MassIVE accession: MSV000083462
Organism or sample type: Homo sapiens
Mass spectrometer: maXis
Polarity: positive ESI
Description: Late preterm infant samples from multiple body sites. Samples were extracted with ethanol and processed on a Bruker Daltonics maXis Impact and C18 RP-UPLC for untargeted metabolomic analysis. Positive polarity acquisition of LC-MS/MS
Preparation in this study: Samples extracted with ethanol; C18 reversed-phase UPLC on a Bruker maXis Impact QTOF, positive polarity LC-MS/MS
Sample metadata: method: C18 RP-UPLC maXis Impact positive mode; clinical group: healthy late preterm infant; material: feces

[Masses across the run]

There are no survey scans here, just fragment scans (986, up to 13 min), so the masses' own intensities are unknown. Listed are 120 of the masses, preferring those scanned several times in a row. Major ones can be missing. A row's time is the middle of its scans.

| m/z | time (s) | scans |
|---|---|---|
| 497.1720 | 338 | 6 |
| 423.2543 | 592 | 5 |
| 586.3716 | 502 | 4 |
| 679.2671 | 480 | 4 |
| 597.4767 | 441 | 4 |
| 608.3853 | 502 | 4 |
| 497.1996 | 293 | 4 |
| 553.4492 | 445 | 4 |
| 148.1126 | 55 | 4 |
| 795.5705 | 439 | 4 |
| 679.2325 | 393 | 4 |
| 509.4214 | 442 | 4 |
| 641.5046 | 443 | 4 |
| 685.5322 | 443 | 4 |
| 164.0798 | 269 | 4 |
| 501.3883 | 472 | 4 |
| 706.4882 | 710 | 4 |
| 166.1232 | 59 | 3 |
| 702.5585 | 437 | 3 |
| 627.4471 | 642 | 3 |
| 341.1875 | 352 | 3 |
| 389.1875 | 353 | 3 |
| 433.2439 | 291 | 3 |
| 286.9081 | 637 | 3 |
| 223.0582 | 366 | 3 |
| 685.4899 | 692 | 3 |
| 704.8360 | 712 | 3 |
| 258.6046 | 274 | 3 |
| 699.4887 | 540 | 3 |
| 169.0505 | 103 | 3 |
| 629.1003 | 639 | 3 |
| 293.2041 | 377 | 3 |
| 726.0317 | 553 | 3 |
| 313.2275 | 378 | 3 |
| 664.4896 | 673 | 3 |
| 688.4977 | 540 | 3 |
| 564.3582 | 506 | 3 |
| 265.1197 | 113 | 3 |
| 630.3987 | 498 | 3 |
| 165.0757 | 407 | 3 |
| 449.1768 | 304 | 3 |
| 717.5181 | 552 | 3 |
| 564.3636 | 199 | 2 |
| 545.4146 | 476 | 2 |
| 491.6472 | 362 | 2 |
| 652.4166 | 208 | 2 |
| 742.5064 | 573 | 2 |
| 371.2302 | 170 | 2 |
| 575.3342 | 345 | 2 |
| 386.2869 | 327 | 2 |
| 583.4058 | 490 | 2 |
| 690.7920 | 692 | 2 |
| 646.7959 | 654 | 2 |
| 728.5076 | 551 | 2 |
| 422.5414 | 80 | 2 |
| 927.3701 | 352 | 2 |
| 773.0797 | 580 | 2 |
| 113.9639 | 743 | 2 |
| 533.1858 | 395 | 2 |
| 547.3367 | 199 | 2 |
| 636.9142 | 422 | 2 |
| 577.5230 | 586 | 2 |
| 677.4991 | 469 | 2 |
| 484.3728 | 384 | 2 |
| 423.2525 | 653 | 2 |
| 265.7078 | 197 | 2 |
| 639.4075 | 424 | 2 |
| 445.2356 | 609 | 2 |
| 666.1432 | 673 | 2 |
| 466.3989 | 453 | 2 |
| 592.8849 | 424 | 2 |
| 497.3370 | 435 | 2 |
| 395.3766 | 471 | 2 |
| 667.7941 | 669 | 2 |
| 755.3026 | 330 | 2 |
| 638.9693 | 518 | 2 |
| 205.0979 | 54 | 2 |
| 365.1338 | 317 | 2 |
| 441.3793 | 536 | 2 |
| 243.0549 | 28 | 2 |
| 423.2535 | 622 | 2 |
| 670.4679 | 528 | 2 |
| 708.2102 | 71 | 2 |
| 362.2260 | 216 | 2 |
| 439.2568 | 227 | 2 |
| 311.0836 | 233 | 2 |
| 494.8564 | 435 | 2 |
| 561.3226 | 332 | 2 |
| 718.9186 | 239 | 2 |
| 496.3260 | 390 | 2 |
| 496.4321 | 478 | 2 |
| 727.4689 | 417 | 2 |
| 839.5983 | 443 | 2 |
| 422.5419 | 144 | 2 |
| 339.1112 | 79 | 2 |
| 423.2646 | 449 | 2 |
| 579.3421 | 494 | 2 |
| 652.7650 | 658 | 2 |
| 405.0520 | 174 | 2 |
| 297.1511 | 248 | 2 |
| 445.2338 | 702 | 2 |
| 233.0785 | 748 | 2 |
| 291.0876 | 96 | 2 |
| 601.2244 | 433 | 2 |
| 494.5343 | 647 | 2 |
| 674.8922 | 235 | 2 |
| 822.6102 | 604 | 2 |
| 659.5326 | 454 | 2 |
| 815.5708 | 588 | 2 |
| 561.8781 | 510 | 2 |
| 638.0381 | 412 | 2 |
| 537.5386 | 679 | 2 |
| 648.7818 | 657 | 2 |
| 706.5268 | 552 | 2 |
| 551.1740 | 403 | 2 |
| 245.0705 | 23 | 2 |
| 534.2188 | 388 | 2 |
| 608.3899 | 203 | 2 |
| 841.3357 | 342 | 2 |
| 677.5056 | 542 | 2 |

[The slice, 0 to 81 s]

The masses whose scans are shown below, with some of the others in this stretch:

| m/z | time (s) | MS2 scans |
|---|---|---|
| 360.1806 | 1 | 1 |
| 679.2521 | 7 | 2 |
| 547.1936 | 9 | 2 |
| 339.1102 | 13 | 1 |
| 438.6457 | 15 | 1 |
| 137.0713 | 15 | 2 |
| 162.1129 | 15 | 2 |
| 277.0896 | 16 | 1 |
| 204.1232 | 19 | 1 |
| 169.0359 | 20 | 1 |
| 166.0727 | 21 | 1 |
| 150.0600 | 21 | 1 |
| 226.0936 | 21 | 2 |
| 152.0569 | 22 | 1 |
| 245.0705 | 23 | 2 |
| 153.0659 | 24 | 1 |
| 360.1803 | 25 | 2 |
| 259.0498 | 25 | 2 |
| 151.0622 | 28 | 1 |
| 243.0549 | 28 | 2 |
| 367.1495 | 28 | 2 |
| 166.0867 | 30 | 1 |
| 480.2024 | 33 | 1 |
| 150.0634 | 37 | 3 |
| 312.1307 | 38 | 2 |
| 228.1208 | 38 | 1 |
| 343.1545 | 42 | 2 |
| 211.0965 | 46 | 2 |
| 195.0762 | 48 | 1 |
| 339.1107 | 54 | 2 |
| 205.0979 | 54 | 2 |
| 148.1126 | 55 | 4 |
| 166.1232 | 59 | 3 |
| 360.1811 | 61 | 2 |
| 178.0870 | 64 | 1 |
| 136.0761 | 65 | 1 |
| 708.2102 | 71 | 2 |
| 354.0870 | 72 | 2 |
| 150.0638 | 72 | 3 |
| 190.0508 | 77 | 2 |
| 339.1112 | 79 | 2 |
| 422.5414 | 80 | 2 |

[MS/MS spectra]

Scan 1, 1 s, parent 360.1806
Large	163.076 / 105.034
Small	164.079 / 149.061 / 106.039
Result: [M+NH4]+ of C20H22O5; best candidate, uncertain: Di(propylene glycol) dibenzoate, CC(COCC(C)OC(=O)c1ccccc1)OC(=O)c1ccccc1. Class: Benzene and substituted derivatives.
Peak formulas, by exact mass:
m/z 163.076 C10H11O2+
m/z 149.061 C9H9O2+
m/z 105.034 C7H5O+
Ranked candidates for C20H22O5 [M+NH4]+:
Di(propylene glycol) dibenzoate, CC(COCC(C)OC(=O)c1ccccc1)OC(=O)c1ccccc1: 0.63
2-(2-benzoyloxypropoxy)propyl benzoate, CC(COC(=O)c1ccccc1)OCC(C)OC(=O)c1ccccc1: 0.14
2-(1-benzoyloxypropan-2-yloxy)propyl benzoate, CC(COC(=O)c1ccccc1)OC(C)COC(=O)c1ccccc1: 0.06
3-(3-benzoyloxypropoxy)propyl benzoate, O=C(OCCCOCCCOC(=O)c1ccccc1)c1ccccc1: 0.04
something else: 0.13

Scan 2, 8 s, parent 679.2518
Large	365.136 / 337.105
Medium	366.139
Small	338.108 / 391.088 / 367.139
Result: Candidate ion formulas, none certain: C29H43O18+ 0.15.

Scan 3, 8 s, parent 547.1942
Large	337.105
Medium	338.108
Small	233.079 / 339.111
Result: Candidate ion formulas, none certain: C26H31N2O11+ 0.11.

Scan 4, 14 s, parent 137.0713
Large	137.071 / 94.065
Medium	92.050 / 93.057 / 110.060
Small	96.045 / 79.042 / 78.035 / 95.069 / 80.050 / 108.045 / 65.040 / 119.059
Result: Putatively 1-Methylnicotinamide (C7H9N2O, [M]+): C[n+]1cccc(C(N)=O)c1.
Peak formulas, by exact mass:
m/z 137.071 C7H9N2O+ precursor
m/z 119.059 C7H7N2+
m/z 110.060 C6H8NO+
m/z 108.045 C6H6NO+
m/z 96.045 C5H6NO+
m/z 94.065 C6H8N+
m/z 92.050 C6H6N+
m/z 80.050 C5H6N+
m/z 78.035 C5H4N+
m/z 65.040 C5H5+

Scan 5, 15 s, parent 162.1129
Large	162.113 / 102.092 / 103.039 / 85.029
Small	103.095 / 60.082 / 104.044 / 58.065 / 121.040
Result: The ion is C7H16NO3+.
Peak formulas, by exact mass:
m/z 162.113 C7H16NO3+ precursor
m/z 103.039 C4H7O3+
m/z 102.092 C5H12NO+
m/z 85.029 C4H5O2+
m/z 60.082 C3H10N+

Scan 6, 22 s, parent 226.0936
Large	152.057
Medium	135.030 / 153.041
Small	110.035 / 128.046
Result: Neutral formula C8H11N5O3 ([M+H]+); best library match Acyclovir, SMILES Nc1nc2c(ncn2COCCO)c(=O)[nH]1. Regioisomers cannot be ruled out by MS2.
Peak formulas, by exact mass:
m/z 153.041 C5H5N4O2+
m/z 152.057 C5H6N5O+ protonated guanine
m/z 135.030 C5H3N4O+
m/z 128.046 C4H6N3O2+
m/z 110.035 C4H4N3O+

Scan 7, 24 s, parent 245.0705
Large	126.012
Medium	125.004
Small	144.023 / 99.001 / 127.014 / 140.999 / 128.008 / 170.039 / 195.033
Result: Ion C8H13N4O3S+, likely [M+H]+ of C8H12N4O3S; structure open.
Peak formulas, by exact mass:
m/z 144.023 C4H6N3OS+
m/z 126.012 C4H4N3S+
m/z 99.001 C3H3N2S+
Ranked candidates for C8H12N4O3S [M+H]+:
CON=C(C(=O)NCCO)c1csc(N)n1: 0.27
something else: 0.73

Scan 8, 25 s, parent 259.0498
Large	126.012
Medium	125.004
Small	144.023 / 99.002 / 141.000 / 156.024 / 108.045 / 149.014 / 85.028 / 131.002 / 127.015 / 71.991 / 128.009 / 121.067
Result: Ion C8H11N4O4S+, likely [M+H]+ of C8H10N4O4S; structure open.
Peak formulas, by exact mass:
m/z 156.024 C5H6N3OS+
m/z 144.023 C4H6N3OS+
m/z 141.000 C6H5O2S+
m/z 126.012 C4H4N3S+
m/z 108.045 C6H6NO+
m/z 99.002 C3H3N2S+
Ranked candidates for C8H10N4O4S [M+H]+:
CON=C(C(=O)NCC(=O)O)c1csc(N)n1 (in silico): 0.19
something else: 0.81

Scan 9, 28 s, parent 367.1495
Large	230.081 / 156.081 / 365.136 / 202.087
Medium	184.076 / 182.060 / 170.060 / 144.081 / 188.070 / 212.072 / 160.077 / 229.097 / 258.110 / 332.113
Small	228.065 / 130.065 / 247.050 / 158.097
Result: Candidate ion formulas, none certain: C17H23N2O7+ 0.46. Neutral losses: H2O + NH3 to 332.113.

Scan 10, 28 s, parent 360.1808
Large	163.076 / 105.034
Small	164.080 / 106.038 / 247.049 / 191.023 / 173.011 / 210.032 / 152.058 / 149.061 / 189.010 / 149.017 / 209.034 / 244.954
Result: [M+NH4]+ of C20H22O5; best candidate, uncertain: Di(propylene glycol) dibenzoate, CC(COCC(C)OC(=O)c1ccccc1)OC(=O)c1ccccc1. Class: Benzene and substituted derivatives.
Peak formulas, by exact mass:
m/z 163.076 C10H11O2+
m/z 152.058 C4H10NO5+
m/z 105.034 C7H5O+
Ranked candidates for C20H22O5 [M+NH4]+:
Di(propylene glycol) dibenzoate, CC(COCC(C)OC(=O)c1ccccc1)OC(=O)c1ccccc1: 0.62
2-(2-benzoyloxypropoxy)propyl benzoate, CC(COC(=O)c1ccccc1)OCC(C)OC(=O)c1ccccc1: 0.14
2-(1-benzoyloxypropan-2-yloxy)propyl benzoate, CC(COC(=O)c1ccccc1)OC(C)COC(=O)c1ccccc1: 0.06
3-(3-benzoyloxypropoxy)propyl benzoate, O=C(OCCCOCCCOC(=O)c1ccccc1)c1ccccc1: 0.04
something else: 0.14

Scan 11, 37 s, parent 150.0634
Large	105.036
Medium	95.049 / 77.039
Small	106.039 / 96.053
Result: The ion is C9H9O2+. The selected precursor is its M+1 isotope peak.

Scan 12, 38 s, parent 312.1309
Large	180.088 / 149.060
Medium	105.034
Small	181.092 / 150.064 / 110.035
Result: [M+H]+ of C12H17N5O5; best candidate, uncertain: N2,N2-Dimethylguanosine, CN(C)c1nc2c(ncn2C2OC(CO)C(O)C2O)c(=O)[nH]1.
Peak formulas, by exact mass:
m/z 180.088 C7H10N5O+
m/z 149.060 C9H9O2+
m/z 105.034 C7H5O+
Ranked candidates for C12H17N5O5 [M+H]+:
N2,N2-Dimethylguanosine, CN(C)c1nc2c(ncn2C2OC(CO)C(O)C2O)c(=O)[nH]1: 0.68
something else: 0.32

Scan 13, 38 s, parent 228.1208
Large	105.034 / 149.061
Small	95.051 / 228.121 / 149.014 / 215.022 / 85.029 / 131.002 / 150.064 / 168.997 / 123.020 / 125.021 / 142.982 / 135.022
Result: [M+NH4]+ of C11H14O4, probably 2-(2-Hydroxyethoxy)ethyl benzoate, O=C(OCCOCCO)c1ccccc1.
Peak formulas, by exact mass:
m/z 149.061 C9H9O2+ (piece *CCOC(=O)c1ccccc1)
m/z 105.034 C7H5O+ benzoyl
m/z 95.051 C6H7O+
m/z 85.029 C4H5O2+
Ranked candidates for C11H14O4 [M+NH4]+:
2-(2-Hydroxyethoxy)ethyl benzoate, O=C(OCCOCCO)c1ccccc1: 0.79
something else: 0.21

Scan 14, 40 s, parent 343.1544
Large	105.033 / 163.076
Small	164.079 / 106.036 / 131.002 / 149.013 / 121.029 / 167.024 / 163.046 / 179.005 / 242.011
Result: [M+H]+ of C20H22O5; best candidate, uncertain: Di(propylene glycol) dibenzoate, CC(COCC(C)OC(=O)c1ccccc1)OC(=O)c1ccccc1. Class: Benzene and substituted derivatives.
Peak formulas, by exact mass:
m/z 163.076 C10H11O2+
m/z 105.033 C7H5O+
Ranked candidates for C20H22O5 [M+H]+:
Di(propylene glycol) dibenzoate, CC(COCC(C)OC(=O)c1ccccc1)OC(=O)c1ccccc1: 0.60
2-(2-benzoyloxypropoxy)propyl benzoate, CC(COC(=O)c1ccccc1)OCC(C)OC(=O)c1ccccc1: 0.11
3-(3-benzoyloxypropoxy)propyl benzoate, O=C(OCCCOCCCOC(=O)c1ccccc1)c1ccccc1: 0.10
2-(1-benzoyloxypropan-2-yloxy)propyl benzoate, CC(COC(=O)c1ccccc1)OC(C)COC(=O)c1ccccc1: 0.09
something else: 0.10

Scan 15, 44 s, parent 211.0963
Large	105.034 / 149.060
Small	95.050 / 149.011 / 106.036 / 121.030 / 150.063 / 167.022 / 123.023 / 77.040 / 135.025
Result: [M+H]+ of C11H14O4, probably 2-(2-Hydroxyethoxy)ethyl benzoate, O=C(OCCOCCO)c1ccccc1. Class: Benzene and substituted derivatives.
Peak formulas, by exact mass:
m/z 149.060 C9H9O2+ (piece *CCOC(=O)c1ccccc1)
m/z 121.030 C7H5O2+ (piece *OC(=O)c1ccccc1)
m/z 105.034 C7H5O+ benzoyl
m/z 95.050 C6H7O+
Ranked candidates for C11H14O4 [M+H]+:
2-(2-Hydroxyethoxy)ethyl benzoate, O=C(OCCOCCO)c1ccccc1: 0.74
something else: 0.26

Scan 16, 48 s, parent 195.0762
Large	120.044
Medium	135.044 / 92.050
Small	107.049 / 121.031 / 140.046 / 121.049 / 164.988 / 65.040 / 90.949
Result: [M+H]+ of C9H10N2O3, probably 4-Aminohippuric acid, Nc1ccc(C(=O)NCC(=O)O)cc1. Class: Benzene and substituted derivatives.
Peak formulas, by exact mass:
m/z 135.044 C8H7O2+
m/z 121.031 C7H5O2+
m/z 120.044 C7H6NO+ (piece *C(=O)c1ccc(N)cc1)
m/z 107.049 C7H7O+
m/z 92.050 C6H6N+ (piece *c1ccc(N)cc1)
m/z 65.040 C5H5+
Ranked candidates for C9H10N2O3 [M+H]+:
4-Aminohippuric acid, Nc1ccc(C(=O)NCC(=O)O)cc1: 0.81
something else: 0.19

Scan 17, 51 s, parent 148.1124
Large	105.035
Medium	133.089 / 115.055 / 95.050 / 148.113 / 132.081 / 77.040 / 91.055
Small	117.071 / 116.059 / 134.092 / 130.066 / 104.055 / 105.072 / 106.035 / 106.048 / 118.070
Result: The ion is C10H14N+. Much of the strong signal is not assigned to this ion.

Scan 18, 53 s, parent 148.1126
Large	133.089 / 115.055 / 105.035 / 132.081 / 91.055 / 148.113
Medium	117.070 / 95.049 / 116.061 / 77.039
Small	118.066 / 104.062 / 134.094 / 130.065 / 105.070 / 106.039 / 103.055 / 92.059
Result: Best structure, with high confidence: Ephedrine, CNC(C)C(O)c1ccccc1 (C10H15NO, [M+H-H2O]+).
Peak formulas, by exact mass:
m/z 148.113 C10H14N+ precursor
m/z 132.081 C9H10N+
m/z 118.066 C8H8N+
m/z 117.070 C9H9+
m/z 105.070 C8H9+
m/z 103.055 C8H7+
m/z 91.055 C7H7+ benzyl/tropylium
m/z 77.039 C6H5+ phenyl
Ranked candidates for C10H15NO [M+H-H2O]+:
Ephedrine, CNC(C)C(O)c1ccccc1: 0.93
something else: 0.07

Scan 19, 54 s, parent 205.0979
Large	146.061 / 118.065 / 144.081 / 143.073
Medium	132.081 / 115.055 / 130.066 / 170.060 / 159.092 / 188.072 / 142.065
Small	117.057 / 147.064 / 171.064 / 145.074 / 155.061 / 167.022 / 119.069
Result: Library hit: Tryptophan; C11H12N2O2; [M+H]+; NC(Cc1c[nH]c2ccccc12)C(=O)O.
Peak formulas, by exact mass:
m/z 188.072 C11H10NO2+
m/z 170.060 C11H8NO+
m/z 159.092 C10H11N2+ tryptophan immonium
m/z 146.061 C9H8NO+
m/z 144.081 C10H10N+
m/z 142.065 C10H8N+
m/z 132.081 C9H10N+ (piece *Cc1c[nH]c2ccccc12)
m/z 130.066 C9H8N+ indolylmethyl (quinolinium)
m/z 118.065 C8H8N+ (piece *c1c[nH]c2ccccc12)
m/z 115.055 C9H7+

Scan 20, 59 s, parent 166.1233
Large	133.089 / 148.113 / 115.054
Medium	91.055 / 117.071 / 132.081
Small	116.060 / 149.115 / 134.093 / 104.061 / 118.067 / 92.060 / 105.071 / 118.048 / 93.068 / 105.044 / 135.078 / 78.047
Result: Comes out with scan 18, and the two masses fit one molecule, C10H15NO, as [M+H-H2O]+ there and [M+H]+ here. So this ion is probably C10H16NO+.
Peak formulas, by exact mass:
m/z 148.113 C10H14N+
m/z 132.081 C9H10N+
m/z 118.067 C8H8N+
m/z 117.071 C9H9+
m/z 91.055 C7H7+

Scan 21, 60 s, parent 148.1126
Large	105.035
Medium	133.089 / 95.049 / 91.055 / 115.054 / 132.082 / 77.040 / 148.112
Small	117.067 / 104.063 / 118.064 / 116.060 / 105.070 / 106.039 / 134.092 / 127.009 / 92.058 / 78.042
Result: The ion is C10H14N+. Much of the strong signal is not assigned to this ion.

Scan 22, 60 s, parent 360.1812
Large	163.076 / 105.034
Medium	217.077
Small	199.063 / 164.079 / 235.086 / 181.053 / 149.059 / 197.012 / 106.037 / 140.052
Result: Ion C20H26NO5+, likely [M+NH4]+ of C20H22O5; structure open.
Peak formulas, by exact mass:
m/z 199.063 C9H11O5+
m/z 163.076 C10H11O2+
m/z 105.034 C7H5O+

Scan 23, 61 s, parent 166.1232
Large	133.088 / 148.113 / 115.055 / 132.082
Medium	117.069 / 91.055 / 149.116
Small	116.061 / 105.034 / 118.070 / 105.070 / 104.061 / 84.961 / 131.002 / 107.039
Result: Comes out with scan 18, and the two masses fit one molecule, C10H15NO, as [M+H-H2O]+ there and [M+H]+ here. The ion is then C10H16NO+.
Peak formulas, by exact mass:
m/z 148.113 C10H14N+
m/z 132.082 C9H10N+
m/z 117.069 C9H9+
m/z 105.070 C8H9+
m/z 91.055 C7H7+

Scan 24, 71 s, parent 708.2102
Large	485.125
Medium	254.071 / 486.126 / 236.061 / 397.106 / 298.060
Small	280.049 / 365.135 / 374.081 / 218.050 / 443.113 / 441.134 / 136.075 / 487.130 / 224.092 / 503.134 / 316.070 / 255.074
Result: Candidate ion formulas, none certain: C39H34NO12+ 0.14.

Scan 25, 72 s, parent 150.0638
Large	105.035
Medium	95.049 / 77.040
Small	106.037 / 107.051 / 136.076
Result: The ion is C9H9O2+. The selected precursor is its M+1 isotope peak.

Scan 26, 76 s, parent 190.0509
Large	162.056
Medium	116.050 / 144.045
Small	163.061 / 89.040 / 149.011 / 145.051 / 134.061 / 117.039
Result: Kynurenic acid, C10H7NO3, [M+H]+, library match (level 2). SMILES O=C(O)c1cc(=O)c2ccccc2[nH]1 The isomer 1-oxo-1,2-dihydroisoquinoline-3-carboxylic acid (O=C(O)c1cc2ccccc2c(=O)[nH]1) fits about as well.
Peak formulas, by exact mass:
m/z 162.056 C9H8NO2+
m/z 144.045 C9H6NO+
m/z 134.061 C8H8NO+
m/z 116.050 C8H6N+
m/z 89.040 C7H5+

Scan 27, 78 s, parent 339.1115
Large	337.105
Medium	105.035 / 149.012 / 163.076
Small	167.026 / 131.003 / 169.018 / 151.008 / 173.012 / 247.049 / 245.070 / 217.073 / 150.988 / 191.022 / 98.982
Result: Tentative composition C18H18NaO5+. The selected precursor is its M+2 isotope peak.

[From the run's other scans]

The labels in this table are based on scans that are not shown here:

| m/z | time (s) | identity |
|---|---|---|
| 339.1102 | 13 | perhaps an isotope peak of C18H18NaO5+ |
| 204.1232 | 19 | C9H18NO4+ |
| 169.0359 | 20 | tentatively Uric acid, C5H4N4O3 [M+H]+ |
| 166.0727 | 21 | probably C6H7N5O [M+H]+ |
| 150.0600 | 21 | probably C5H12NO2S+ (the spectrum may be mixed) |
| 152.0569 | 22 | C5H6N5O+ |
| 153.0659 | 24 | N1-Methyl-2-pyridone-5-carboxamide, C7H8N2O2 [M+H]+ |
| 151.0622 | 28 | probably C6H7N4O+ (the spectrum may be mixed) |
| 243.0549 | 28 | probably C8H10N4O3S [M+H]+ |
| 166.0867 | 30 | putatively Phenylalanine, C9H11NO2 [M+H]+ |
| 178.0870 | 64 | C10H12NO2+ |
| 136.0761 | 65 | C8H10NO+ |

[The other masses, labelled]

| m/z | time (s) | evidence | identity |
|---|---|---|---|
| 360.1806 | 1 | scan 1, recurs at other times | tentatively Di(propylene glycol) dibenzoate, C20H22O5 [M+NH4]+, usually a lab contaminant (perhaps background, or a peak's tail) |
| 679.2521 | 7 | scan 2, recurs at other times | not assigned (perhaps background, or a peak's tail) |
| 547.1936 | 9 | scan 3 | not assigned |
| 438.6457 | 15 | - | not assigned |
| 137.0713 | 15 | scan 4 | putatively 1-Methylnicotinamide, C7H9N2O [M]+ |
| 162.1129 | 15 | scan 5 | C7H16NO3+ |
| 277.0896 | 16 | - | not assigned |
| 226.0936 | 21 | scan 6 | putatively Acyclovir, C8H11N5O3 [M+H]+ |
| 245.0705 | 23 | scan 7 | probably C8H12N4O3S [M+H]+ |
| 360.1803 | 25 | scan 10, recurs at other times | tentatively Di(propylene glycol) dibenzoate, C20H22O5 [M+NH4]+, usually a lab contaminant (perhaps background, or a peak's tail) |
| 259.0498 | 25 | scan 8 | probably C8H10N4O4S [M+H]+ |
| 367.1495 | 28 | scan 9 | not assigned |
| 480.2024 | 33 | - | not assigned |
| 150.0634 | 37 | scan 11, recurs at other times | perhaps an isotope peak of C9H9O2+ (perhaps background, or a peak's tail) |
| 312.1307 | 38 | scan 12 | tentatively N2,N2-Dimethylguanosine, C12H17N5O5 [M+H]+ |
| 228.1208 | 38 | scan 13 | likely 2-(2-Hydroxyethoxy)ethyl benzoate, C11H14O4 [M+NH4]+, usually a lab contaminant |
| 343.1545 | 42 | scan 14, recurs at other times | tentatively Di(propylene glycol) dibenzoate, C20H22O5 [M+H]+, usually a lab contaminant (perhaps background, or a peak's tail) |
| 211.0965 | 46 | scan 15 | likely 2-(2-Hydroxyethoxy)ethyl benzoate, C11H14O4 [M+H]+, usually a lab contaminant |
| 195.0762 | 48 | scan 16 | likely 4-Aminohippuric acid, C9H10N2O3 [M+H]+ |
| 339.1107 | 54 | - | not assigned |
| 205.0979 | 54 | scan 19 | putatively Tryptophan, C11H12N2O2 [M+H]+ |
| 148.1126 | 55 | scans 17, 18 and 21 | Ephedrine, C10H15NO [M+H-H2O]+ |
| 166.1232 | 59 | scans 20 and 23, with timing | probably [M+H]+ of the molecule that gives 148.1126 (Ephedrine) |
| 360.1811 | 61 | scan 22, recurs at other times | probably C20H22O5 [M+NH4]+ (perhaps background, or a peak's tail) |
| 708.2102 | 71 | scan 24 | not assigned |
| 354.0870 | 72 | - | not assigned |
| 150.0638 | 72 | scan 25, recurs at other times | perhaps an isotope peak of C9H9O2+ (perhaps background, or a peak's tail) |
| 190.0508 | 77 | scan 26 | putatively Kynurenic acid or an isomer, C10H7NO3 [M+H]+ |
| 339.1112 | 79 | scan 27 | perhaps an isotope peak of C18H18NaO5+ |
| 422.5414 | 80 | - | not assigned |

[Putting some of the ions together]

- At 55 s, 2 masses probably come from one molecule, Ephedrine (C10H15NO): 148.1126 [M+H-H2O]+ and 166.1232 [M+H]+.